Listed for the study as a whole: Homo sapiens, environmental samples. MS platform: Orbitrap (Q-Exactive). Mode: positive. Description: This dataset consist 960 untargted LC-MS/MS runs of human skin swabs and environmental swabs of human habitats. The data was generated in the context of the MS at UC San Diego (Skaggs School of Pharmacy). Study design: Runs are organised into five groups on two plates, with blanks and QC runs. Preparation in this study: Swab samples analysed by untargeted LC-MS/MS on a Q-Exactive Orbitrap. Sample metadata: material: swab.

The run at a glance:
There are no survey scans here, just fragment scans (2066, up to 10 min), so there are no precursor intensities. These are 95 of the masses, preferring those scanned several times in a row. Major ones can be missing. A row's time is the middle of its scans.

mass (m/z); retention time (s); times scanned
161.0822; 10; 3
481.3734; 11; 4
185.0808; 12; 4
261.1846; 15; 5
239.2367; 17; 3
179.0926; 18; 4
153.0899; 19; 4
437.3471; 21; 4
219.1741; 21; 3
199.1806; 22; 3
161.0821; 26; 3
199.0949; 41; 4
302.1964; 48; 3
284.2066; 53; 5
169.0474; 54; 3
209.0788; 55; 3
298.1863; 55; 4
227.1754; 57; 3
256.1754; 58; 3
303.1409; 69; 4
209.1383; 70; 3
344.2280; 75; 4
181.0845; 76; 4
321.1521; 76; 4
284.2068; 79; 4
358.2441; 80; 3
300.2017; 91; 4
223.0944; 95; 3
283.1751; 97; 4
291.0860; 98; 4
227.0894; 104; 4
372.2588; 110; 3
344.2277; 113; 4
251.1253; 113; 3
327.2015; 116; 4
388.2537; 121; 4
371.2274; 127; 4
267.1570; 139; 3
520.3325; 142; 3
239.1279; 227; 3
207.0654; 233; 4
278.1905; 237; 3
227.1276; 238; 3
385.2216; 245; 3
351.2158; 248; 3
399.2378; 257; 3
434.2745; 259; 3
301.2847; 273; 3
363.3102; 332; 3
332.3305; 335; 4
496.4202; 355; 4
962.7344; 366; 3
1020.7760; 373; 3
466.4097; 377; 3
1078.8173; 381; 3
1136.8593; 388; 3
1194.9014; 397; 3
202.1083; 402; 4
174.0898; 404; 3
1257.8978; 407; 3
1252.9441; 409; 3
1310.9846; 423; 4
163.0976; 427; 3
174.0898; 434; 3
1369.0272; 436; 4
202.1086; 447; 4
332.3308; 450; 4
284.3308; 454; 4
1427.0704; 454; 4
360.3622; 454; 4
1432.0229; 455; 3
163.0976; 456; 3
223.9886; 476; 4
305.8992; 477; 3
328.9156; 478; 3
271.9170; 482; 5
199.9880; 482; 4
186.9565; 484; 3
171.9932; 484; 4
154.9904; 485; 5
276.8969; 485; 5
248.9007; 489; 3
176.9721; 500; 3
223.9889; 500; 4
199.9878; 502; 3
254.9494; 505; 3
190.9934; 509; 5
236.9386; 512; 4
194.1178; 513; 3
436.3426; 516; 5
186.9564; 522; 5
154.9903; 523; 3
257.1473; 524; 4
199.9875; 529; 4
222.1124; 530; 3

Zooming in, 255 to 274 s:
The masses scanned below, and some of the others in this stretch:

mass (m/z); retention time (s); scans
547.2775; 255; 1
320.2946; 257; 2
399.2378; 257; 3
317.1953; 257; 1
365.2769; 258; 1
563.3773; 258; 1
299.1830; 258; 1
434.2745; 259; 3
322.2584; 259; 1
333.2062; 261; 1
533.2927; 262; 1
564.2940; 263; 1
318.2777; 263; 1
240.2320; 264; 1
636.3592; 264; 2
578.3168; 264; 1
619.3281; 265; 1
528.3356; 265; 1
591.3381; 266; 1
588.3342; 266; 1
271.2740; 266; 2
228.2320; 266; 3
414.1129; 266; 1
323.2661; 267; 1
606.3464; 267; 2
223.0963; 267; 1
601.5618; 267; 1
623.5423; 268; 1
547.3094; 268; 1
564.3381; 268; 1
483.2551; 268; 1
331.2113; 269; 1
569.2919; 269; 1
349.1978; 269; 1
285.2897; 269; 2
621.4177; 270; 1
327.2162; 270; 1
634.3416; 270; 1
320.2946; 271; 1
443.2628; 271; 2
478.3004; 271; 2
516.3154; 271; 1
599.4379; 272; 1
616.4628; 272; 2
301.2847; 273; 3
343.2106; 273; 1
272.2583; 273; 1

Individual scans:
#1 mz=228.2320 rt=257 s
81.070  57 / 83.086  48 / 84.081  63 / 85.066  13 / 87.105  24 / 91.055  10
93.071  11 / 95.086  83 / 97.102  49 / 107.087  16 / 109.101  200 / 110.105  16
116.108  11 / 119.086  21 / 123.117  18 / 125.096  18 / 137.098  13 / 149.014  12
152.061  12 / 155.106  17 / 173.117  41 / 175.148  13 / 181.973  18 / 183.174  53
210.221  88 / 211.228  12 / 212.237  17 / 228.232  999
The ion is C14H30NO+. Confidence 0.98.
Peak assignments: 81.070 C6H9+; 83.086 C6H11+; 84.081 C5H10N+; 95.086 C7H11+; 97.102 C7H13+; 109.101 C8H13+; 123.117 C9H15+; 125.096 C8H13O+; 183.174 C12H23O+; 210.221 C14H28N+; 228.232 precursor

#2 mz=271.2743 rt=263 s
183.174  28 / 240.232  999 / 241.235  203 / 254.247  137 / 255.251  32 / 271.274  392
Tentatively N-[3-(methylamino)propyl]dodecanamide, CCCCCCCCCCCC(=O)NCCCNC or a related isomer (C16H34N2O, [M+H]+). Confidence 0.66.
Peak assignments: 240.232 C15H30NO+; 254.247 C16H32NO+; 271.274 precursor

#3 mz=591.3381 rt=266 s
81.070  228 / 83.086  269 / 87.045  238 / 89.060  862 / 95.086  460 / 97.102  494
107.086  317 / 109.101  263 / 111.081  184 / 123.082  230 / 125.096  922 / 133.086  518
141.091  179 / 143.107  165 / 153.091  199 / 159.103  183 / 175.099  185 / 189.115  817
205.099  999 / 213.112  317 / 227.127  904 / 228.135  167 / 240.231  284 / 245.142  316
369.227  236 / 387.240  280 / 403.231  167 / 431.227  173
Tentative composition C29H51O12+. Another ion of the same compound would help confirm this. Confidence 0.75.
Peak assignments: 81.070 C6H9+; 83.086 C6H11+; 87.045 C4H7O2+; 89.060 C4H9O2+; 95.086 C7H11+; 97.102 C7H13+; 107.086 C8H11+; 109.101 C8H13+; 111.081 C7H11O+; 125.096 C8H13O+; 141.091 C8H13O2+; 143.107 C8H15O2+; 153.091 C9H13O2+; 213.112 C11H17O4+; 227.127 C12H19O4+; 369.227 C20H33O6+; 387.240 C20H35O7+; 403.231 C20H35O8+; 431.227 C21H35O9+

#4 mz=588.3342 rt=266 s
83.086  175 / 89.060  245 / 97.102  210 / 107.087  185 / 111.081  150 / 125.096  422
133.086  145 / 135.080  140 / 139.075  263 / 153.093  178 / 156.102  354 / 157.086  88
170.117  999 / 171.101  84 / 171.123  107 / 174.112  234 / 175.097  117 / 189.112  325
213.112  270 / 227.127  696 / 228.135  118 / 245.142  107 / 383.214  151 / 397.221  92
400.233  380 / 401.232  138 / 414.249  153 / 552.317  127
Tentative composition C29H50NO11+. Confidence 0.59.
Peak assignments: 83.086 C6H11+; 89.060 C4H9O2+; 97.102 C7H13+; 111.081 C7H11O+; 125.096 C8H13O+; 135.080 C9H11O+; 139.075 C8H11O2+; 156.102 C8H14NO2+; 157.086 C8H13O3+; 170.117 C9H16NO2+; 171.101 C9H15O3+; 174.112 C8H16NO3+; 175.097 C8H15O4+; 189.112 C9H17O4+; 213.112 C11H17O4+; 227.127 C12H19O4+; 245.142 C15H19NO2+•; 397.221 C21H33O7+; 400.233 C20H34NO7+; 414.249 C21H36NO7+; 552.317 C29H46NO9+

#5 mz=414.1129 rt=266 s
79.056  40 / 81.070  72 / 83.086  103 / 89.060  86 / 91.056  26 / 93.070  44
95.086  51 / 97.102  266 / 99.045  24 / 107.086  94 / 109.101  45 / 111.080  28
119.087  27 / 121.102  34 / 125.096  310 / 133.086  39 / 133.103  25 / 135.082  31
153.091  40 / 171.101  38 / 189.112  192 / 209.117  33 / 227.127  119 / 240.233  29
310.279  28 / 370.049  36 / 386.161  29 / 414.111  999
Small ions: 125.096 C8H13O+, 121.102 C9H13+, 111.080 C7H11O+, 109.101 C8H13+, 107.086 C8H11+, 97.102 C7H13+, 95.086 C7H11+, 93.070 C7H9+, 89.060 C4H9O2+, 83.086 C6H11+, 81.070 C6H9+. Commonly read as 89.060 (polyethylene glycol unit), though other structures fit.

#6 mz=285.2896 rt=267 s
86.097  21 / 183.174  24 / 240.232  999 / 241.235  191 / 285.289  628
[M+H]+ of C17H36N2O; probably N-[3-(Dimethylamino)propyl]dodecanamide, CCCCCCCCCCCC(=O)NCCCN(C)C or a near isomer. Confidence 0.90. Class: Fatty Acyls.
Peak assignments: 240.232 C15H30NO+; 285.289 precursor

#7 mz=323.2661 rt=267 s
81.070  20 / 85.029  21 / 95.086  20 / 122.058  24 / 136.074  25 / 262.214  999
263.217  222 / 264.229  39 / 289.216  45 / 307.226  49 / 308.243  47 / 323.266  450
Likely formula C17H36N2O2 ([M+Na]+, ion C17H36N2NaO2+). Another ion of the same compound would help confirm this. Confidence 0.78.
Peak assignments: 262.214 C15H29NNaO+; 323.266 precursor

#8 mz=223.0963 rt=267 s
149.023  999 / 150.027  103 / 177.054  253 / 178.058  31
Likely Diethyl phthalate, CCOC(=O)c1ccccc1C(=O)OCC (C12H14O4, [M+H]+). Confidence 0.86.
Peak assignments: 149.023 C8H5O3+; 177.054 C10H9O3+
Possible structures for C12H14O4 [M+H]+ (probability): Diethyl phthalate, CCOC(=O)c1ccccc1C(=O)OCC 86%; none of these 14%

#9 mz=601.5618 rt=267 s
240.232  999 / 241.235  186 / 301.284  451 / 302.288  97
Comes out with scan 7, and together they fit one molecule, C17H36N2O2, as [M+Na]+ there and [2M+H]+ here. That would make the ion C34H73N4O4+.
Peak assignments: 240.232 C15H30NO+; 301.284 C17H37N2O2+

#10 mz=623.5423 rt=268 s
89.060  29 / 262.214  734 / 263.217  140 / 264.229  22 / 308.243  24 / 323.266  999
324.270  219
Appears at about the same time as scan 7, and together they fit one molecule, C17H36N2O2, as [M+Na]+ there and [2M+Na]+ here. So this ion is probably C34H72N4NaO4+.

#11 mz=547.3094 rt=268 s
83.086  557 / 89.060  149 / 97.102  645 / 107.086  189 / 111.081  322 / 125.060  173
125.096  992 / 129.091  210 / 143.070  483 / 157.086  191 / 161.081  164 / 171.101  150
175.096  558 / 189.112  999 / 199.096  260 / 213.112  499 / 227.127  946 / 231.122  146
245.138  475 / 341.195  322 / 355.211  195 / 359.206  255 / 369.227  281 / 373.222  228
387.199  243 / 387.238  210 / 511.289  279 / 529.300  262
Tentative composition C27H47O11+.
Peak assignments: 83.086 C6H11+; 89.060 C4H9O2+; 97.102 C7H13+; 107.086 C8H11+; 111.081 C7H11O+; 125.060 C7H9O2+; 125.096 C8H13O+; 129.091 C7H13O2+; 143.070 C7H11O3+; 157.086 C8H13O3+; 161.081 C7H13O4+; 171.101 C9H15O3+; 175.096 C8H15O4+; 189.112 C9H17O4+; 199.096 C10H15O4+; 213.112 C11H17O4+; 227.127 C12H19O4+; 231.122 C11H19O5+; 245.138 C12H21O5+; 341.195 C18H29O6+; 355.211 C19H31O6+; 359.206 C18H31O7+; 369.227 C20H33O6+; 373.222 C19H33O7+; 387.238 C20H35O7+; 511.289 C27H43O9+; 529.300 C27H45O10+

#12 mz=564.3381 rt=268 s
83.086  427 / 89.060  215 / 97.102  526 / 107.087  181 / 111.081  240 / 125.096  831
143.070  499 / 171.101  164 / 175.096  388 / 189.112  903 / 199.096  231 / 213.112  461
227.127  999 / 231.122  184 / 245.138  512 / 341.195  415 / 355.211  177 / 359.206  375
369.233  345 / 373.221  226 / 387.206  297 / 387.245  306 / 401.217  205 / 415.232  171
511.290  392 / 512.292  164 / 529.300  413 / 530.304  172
Tentative composition C27H50NO11+.
Peak assignments: 83.086 C6H11+; 89.060 C4H9O2+; 97.102 C7H13+; 111.081 C7H11O+; 125.096 C8H13O+; 143.070 C7H11O3+; 171.101 C9H15O3+; 175.096 C8H15O4+; 189.112 C9H17O4+; 199.096 C10H15O4+; 213.112 C11H17O4+; 227.127 C12H19O4+; 231.122 C11H19O5+; 245.138 C12H21O5+; 341.195 C18H29O6+; 355.211 C19H31O6+; 359.206 C18H31O7+; 373.221 C19H33O7+; 401.217 C20H33O8+; 415.232 C21H35O8+; 511.290 C27H43O9+; 529.300 C27H45O10+

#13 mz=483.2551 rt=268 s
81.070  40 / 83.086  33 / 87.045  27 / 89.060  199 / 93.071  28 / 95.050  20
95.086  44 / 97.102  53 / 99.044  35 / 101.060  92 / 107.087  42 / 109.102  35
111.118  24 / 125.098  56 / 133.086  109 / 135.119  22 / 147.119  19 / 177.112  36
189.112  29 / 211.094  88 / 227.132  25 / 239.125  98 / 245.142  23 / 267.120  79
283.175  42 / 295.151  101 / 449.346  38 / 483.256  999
Tentative composition C23H40NaO9+. Another ion of the same compound would help confirm this. Confidence 0.78.
Peak assignments: 81.070 C6H9+; 83.086 C6H11+; 89.060 C4H9O2+; 95.086 C7H11+; 97.102 C7H13+; 99.044 C5H7O2+; 101.060 C5H9O2+; 109.102 C8H13+; 177.112 C8H17O4+; 189.112 C9H17O4+; 211.094 C9H16NaO4+; 239.125 C11H20NaO4+; 267.120 C12H20NaO5+; 283.175 C12H27O7+; 295.151 C14H24NaO5+; 483.256 precursor

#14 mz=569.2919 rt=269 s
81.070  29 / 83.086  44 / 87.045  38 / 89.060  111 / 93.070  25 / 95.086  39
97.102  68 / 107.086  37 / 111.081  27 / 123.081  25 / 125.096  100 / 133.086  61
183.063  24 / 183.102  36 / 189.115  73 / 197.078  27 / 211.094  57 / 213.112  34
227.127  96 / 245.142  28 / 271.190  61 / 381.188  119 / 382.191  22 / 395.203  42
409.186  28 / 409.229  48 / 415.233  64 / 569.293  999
Tentative composition C27H46NaO11+. Confidence 0.64.
Peak assignments: 81.070 C6H9+; 83.086 C6H11+; 87.045 C4H7O2+; 89.060 C4H9O2+; 93.070 C7H9+; 95.086 C7H11+; 97.102 C7H13+; 107.086 C8H11+; 111.081 C7H11O+; 123.081 C8H11O+; 125.096 C8H13O+; 183.063 C7H12NaO4+; 183.102 C10H15O3+; 197.078 C8H14NaO4+; 211.094 C9H16NaO4+; 213.112 C11H17O4+; 227.127 C12H19O4+; 271.190 C15H27O4+; 381.188 C18H30NaO7+; 395.203 C19H32NaO7+; 569.293 precursor

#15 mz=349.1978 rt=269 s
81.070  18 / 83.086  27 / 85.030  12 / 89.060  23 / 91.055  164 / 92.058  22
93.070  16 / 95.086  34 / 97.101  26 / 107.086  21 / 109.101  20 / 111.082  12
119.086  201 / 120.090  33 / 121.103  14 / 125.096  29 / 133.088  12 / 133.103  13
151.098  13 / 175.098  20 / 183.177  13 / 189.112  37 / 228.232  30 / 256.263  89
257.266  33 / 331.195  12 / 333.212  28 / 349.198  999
Likely formula C18H30O5 ([M+Na]+, ion C18H30NaO5+). Another ion of the same compound would help confirm this. Confidence 0.79.
Peak assignments: 81.070 C6H9+; 83.086 C6H11+; 91.055 C7H7+; 93.070 C7H9+; 95.086 C7H11+; 97.101 C7H13+; 107.086 C8H11+; 109.101 C8H13+; 119.086 C9H11+; 125.096 C8H13O+; 189.112 C9H17O4+; 349.198 precursor

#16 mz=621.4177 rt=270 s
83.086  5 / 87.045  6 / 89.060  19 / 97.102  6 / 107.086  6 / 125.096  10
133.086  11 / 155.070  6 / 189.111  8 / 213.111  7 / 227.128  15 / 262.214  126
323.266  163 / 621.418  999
The ion is C30H62NaO11+. Another ion of the same compound would help confirm this.

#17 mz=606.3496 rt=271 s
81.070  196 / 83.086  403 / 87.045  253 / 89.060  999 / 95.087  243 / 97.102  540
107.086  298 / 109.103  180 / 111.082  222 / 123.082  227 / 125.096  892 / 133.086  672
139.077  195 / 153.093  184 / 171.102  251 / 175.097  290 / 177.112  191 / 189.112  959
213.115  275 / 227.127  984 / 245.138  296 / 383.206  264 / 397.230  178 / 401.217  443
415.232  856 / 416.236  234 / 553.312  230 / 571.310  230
Tentative composition C29H52NO12+. A better scan would help confirm this. Confidence 0.77.
Peak assignments: 81.070 C6H9+; 83.086 C6H11+; 87.045 C4H7O2+; 89.060 C4H9O2+; 97.102 C7H13+; 107.086 C8H11+; 125.096 C8H13O+; 171.102 C9H15O3+; 175.097 C8H15O4+; 177.112 C8H17O4+; 189.112 C9H17O4+; 213.115 C14H15NO+•; 227.127 C12H19O4+; 245.138 C12H21O5+; 383.206 C20H31O7+; 401.217 C20H33O8+; 415.232 C21H35O8+; 571.310 C29H47O11+

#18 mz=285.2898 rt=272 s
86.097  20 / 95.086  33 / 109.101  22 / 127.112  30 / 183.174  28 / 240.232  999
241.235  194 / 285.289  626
[M+H]+ of C17H36N2O; probably N-[3-(Dimethylamino)propyl]dodecanamide, CCCCCCCCCCCC(=O)NCCCN(C)C or a near isomer. Confidence 0.90. Class: Fatty Acyls.
Peak assignments: 240.232 C15H30NO+; 285.289 precursor

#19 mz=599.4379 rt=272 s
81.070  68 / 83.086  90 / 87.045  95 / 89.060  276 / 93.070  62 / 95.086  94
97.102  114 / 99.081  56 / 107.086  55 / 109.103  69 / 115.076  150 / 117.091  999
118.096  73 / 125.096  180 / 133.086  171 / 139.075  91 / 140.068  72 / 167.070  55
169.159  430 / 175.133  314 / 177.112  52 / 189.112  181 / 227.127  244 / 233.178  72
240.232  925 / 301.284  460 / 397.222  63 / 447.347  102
[M+H]+ of C30H62O11; probably PPG (10), CC(O)COC(C)COC(C)COC(C)COC(C)COC(C)COC(C)COC(C)COC(C)COC(C)CO or a near isomer. A better scan would help confirm this. Confidence 0.83.
Peak assignments: 81.070 C6H9+; 83.086 C6H11+; 87.045 C4H7O2+; 89.060 C4H9O2+; 93.070 C7H9+; 95.086 C7H11+; 97.102 C7H13+; 99.081 C6H11O+; 107.086 C8H11+; 115.076 C6H11O2+; 117.091 C6H13O2+; 125.096 C8H13O+; 139.075 C8H11O2+; 167.070 C9H11O3+; 169.159 C11H21O+; 175.133 C9H19O3+; 177.112 C8H17O4+; 189.112 C9H17O4+; 227.127 C12H19O4+
Possible structures for C30H62O11 [M+H]+ (probability): PPG (10), CC(O)COC(C)COC(C)COC(C)COC(C)COC(C)COC(C)COC(C)COC(C)COC(C)CO 41%; CC(O)COC(C)COC(C)COC(C)COC(C)COCC(C)OCC(C)OCC(C)OCC(C)OCC(C)O 7%; none of these 52%

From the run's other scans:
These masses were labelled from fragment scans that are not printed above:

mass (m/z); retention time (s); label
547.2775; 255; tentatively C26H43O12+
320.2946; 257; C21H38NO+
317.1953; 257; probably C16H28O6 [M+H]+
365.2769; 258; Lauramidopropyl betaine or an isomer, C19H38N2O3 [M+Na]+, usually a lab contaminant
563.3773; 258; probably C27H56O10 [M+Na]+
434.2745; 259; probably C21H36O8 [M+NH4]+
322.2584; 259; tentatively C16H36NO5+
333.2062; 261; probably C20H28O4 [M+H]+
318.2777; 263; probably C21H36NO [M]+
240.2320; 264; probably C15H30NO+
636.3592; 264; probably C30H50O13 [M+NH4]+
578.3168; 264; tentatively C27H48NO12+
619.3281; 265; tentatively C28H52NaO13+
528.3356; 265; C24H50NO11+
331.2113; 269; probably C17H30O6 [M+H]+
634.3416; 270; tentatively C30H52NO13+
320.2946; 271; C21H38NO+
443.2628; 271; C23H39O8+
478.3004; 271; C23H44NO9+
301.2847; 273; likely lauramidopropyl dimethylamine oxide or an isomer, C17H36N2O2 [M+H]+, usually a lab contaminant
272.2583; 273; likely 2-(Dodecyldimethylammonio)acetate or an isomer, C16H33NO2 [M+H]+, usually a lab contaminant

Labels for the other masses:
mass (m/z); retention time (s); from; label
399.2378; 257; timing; probably [M+H-H2O]+ of the molecule that gives 434.2745 (C21H36O8)
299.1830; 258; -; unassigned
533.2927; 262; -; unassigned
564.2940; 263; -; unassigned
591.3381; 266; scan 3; tentatively C29H51O12+
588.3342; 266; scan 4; tentatively C29H50NO11+
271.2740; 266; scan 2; tentatively N-[3-(methylamino)propyl]dodecanamide or an isomer, C16H34N2O [M+H]+, usually a lab contaminant
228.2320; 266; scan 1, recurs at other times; C14H30NO+ (perhaps background, or a peak's tail)
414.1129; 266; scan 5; unassigned
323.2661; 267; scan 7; probably C17H36N2O2 [M+Na]+
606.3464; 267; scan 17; tentatively C29H52NO12+
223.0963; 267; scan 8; likely Diethyl phthalate, C12H14O4 [M+H]+, usually a lab contaminant
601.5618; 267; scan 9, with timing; probably [2M+H]+ of the molecule that gives 323.2661 (C17H36N2O2)
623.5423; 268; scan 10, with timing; probably [2M+Na]+ of the molecule that gives 323.2661 (C17H36N2O2)
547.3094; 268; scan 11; tentatively C27H47O11+
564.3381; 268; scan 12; tentatively C27H50NO11+
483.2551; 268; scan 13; tentatively C23H40NaO9+
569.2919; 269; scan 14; tentatively C27H46NaO11+
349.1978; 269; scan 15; probably C18H30O5 [M+Na]+
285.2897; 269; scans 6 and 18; likely N-[3-(Dimethylamino)propyl]dodecanamide or an isomer, C17H36N2O [M+H]+, usually a lab contaminant
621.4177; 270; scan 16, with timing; probably [M+Na]+ of the molecule that gives 599.4379 (likely PPG (10) or an isomer), usually a lab contaminant
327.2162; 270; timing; probably [M+H]+ of the molecule that gives 349.1978 (C18H30O5)
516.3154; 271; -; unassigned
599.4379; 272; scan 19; likely PPG (10) or an isomer, C30H62O11 [M+H]+, usually a lab contaminant
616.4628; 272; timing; probably [M+NH4]+ of the molecule that gives 599.4379 (likely PPG (10) or an isomer), usually a lab contaminant
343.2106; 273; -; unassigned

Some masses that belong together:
- At 259 s, 2 masses probably come from one molecule, C21H36O8: 434.2745 [M+NH4]+ and 399.2378 [M+H-H2O]+.
- At 267 s, 3 masses probably come from one molecule, C17H36N2O2: 323.2661 [M+Na]+, 601.5618 [2M+H]+ and 623.5423 [2M+Na]+.
- At 269 s, 2 masses probably come from one molecule, C18H30O5: 349.1978 [M+Na]+ and 327.2162 [M+H]+.
- At 272 s, 3 masses probably come from one molecule, likely PPG (10) or an isomer (C30H62O11), usually a lab contaminant: 599.4379 [M+H]+, 621.4177 [M+Na]+ and 616.4628 [M+NH4]+.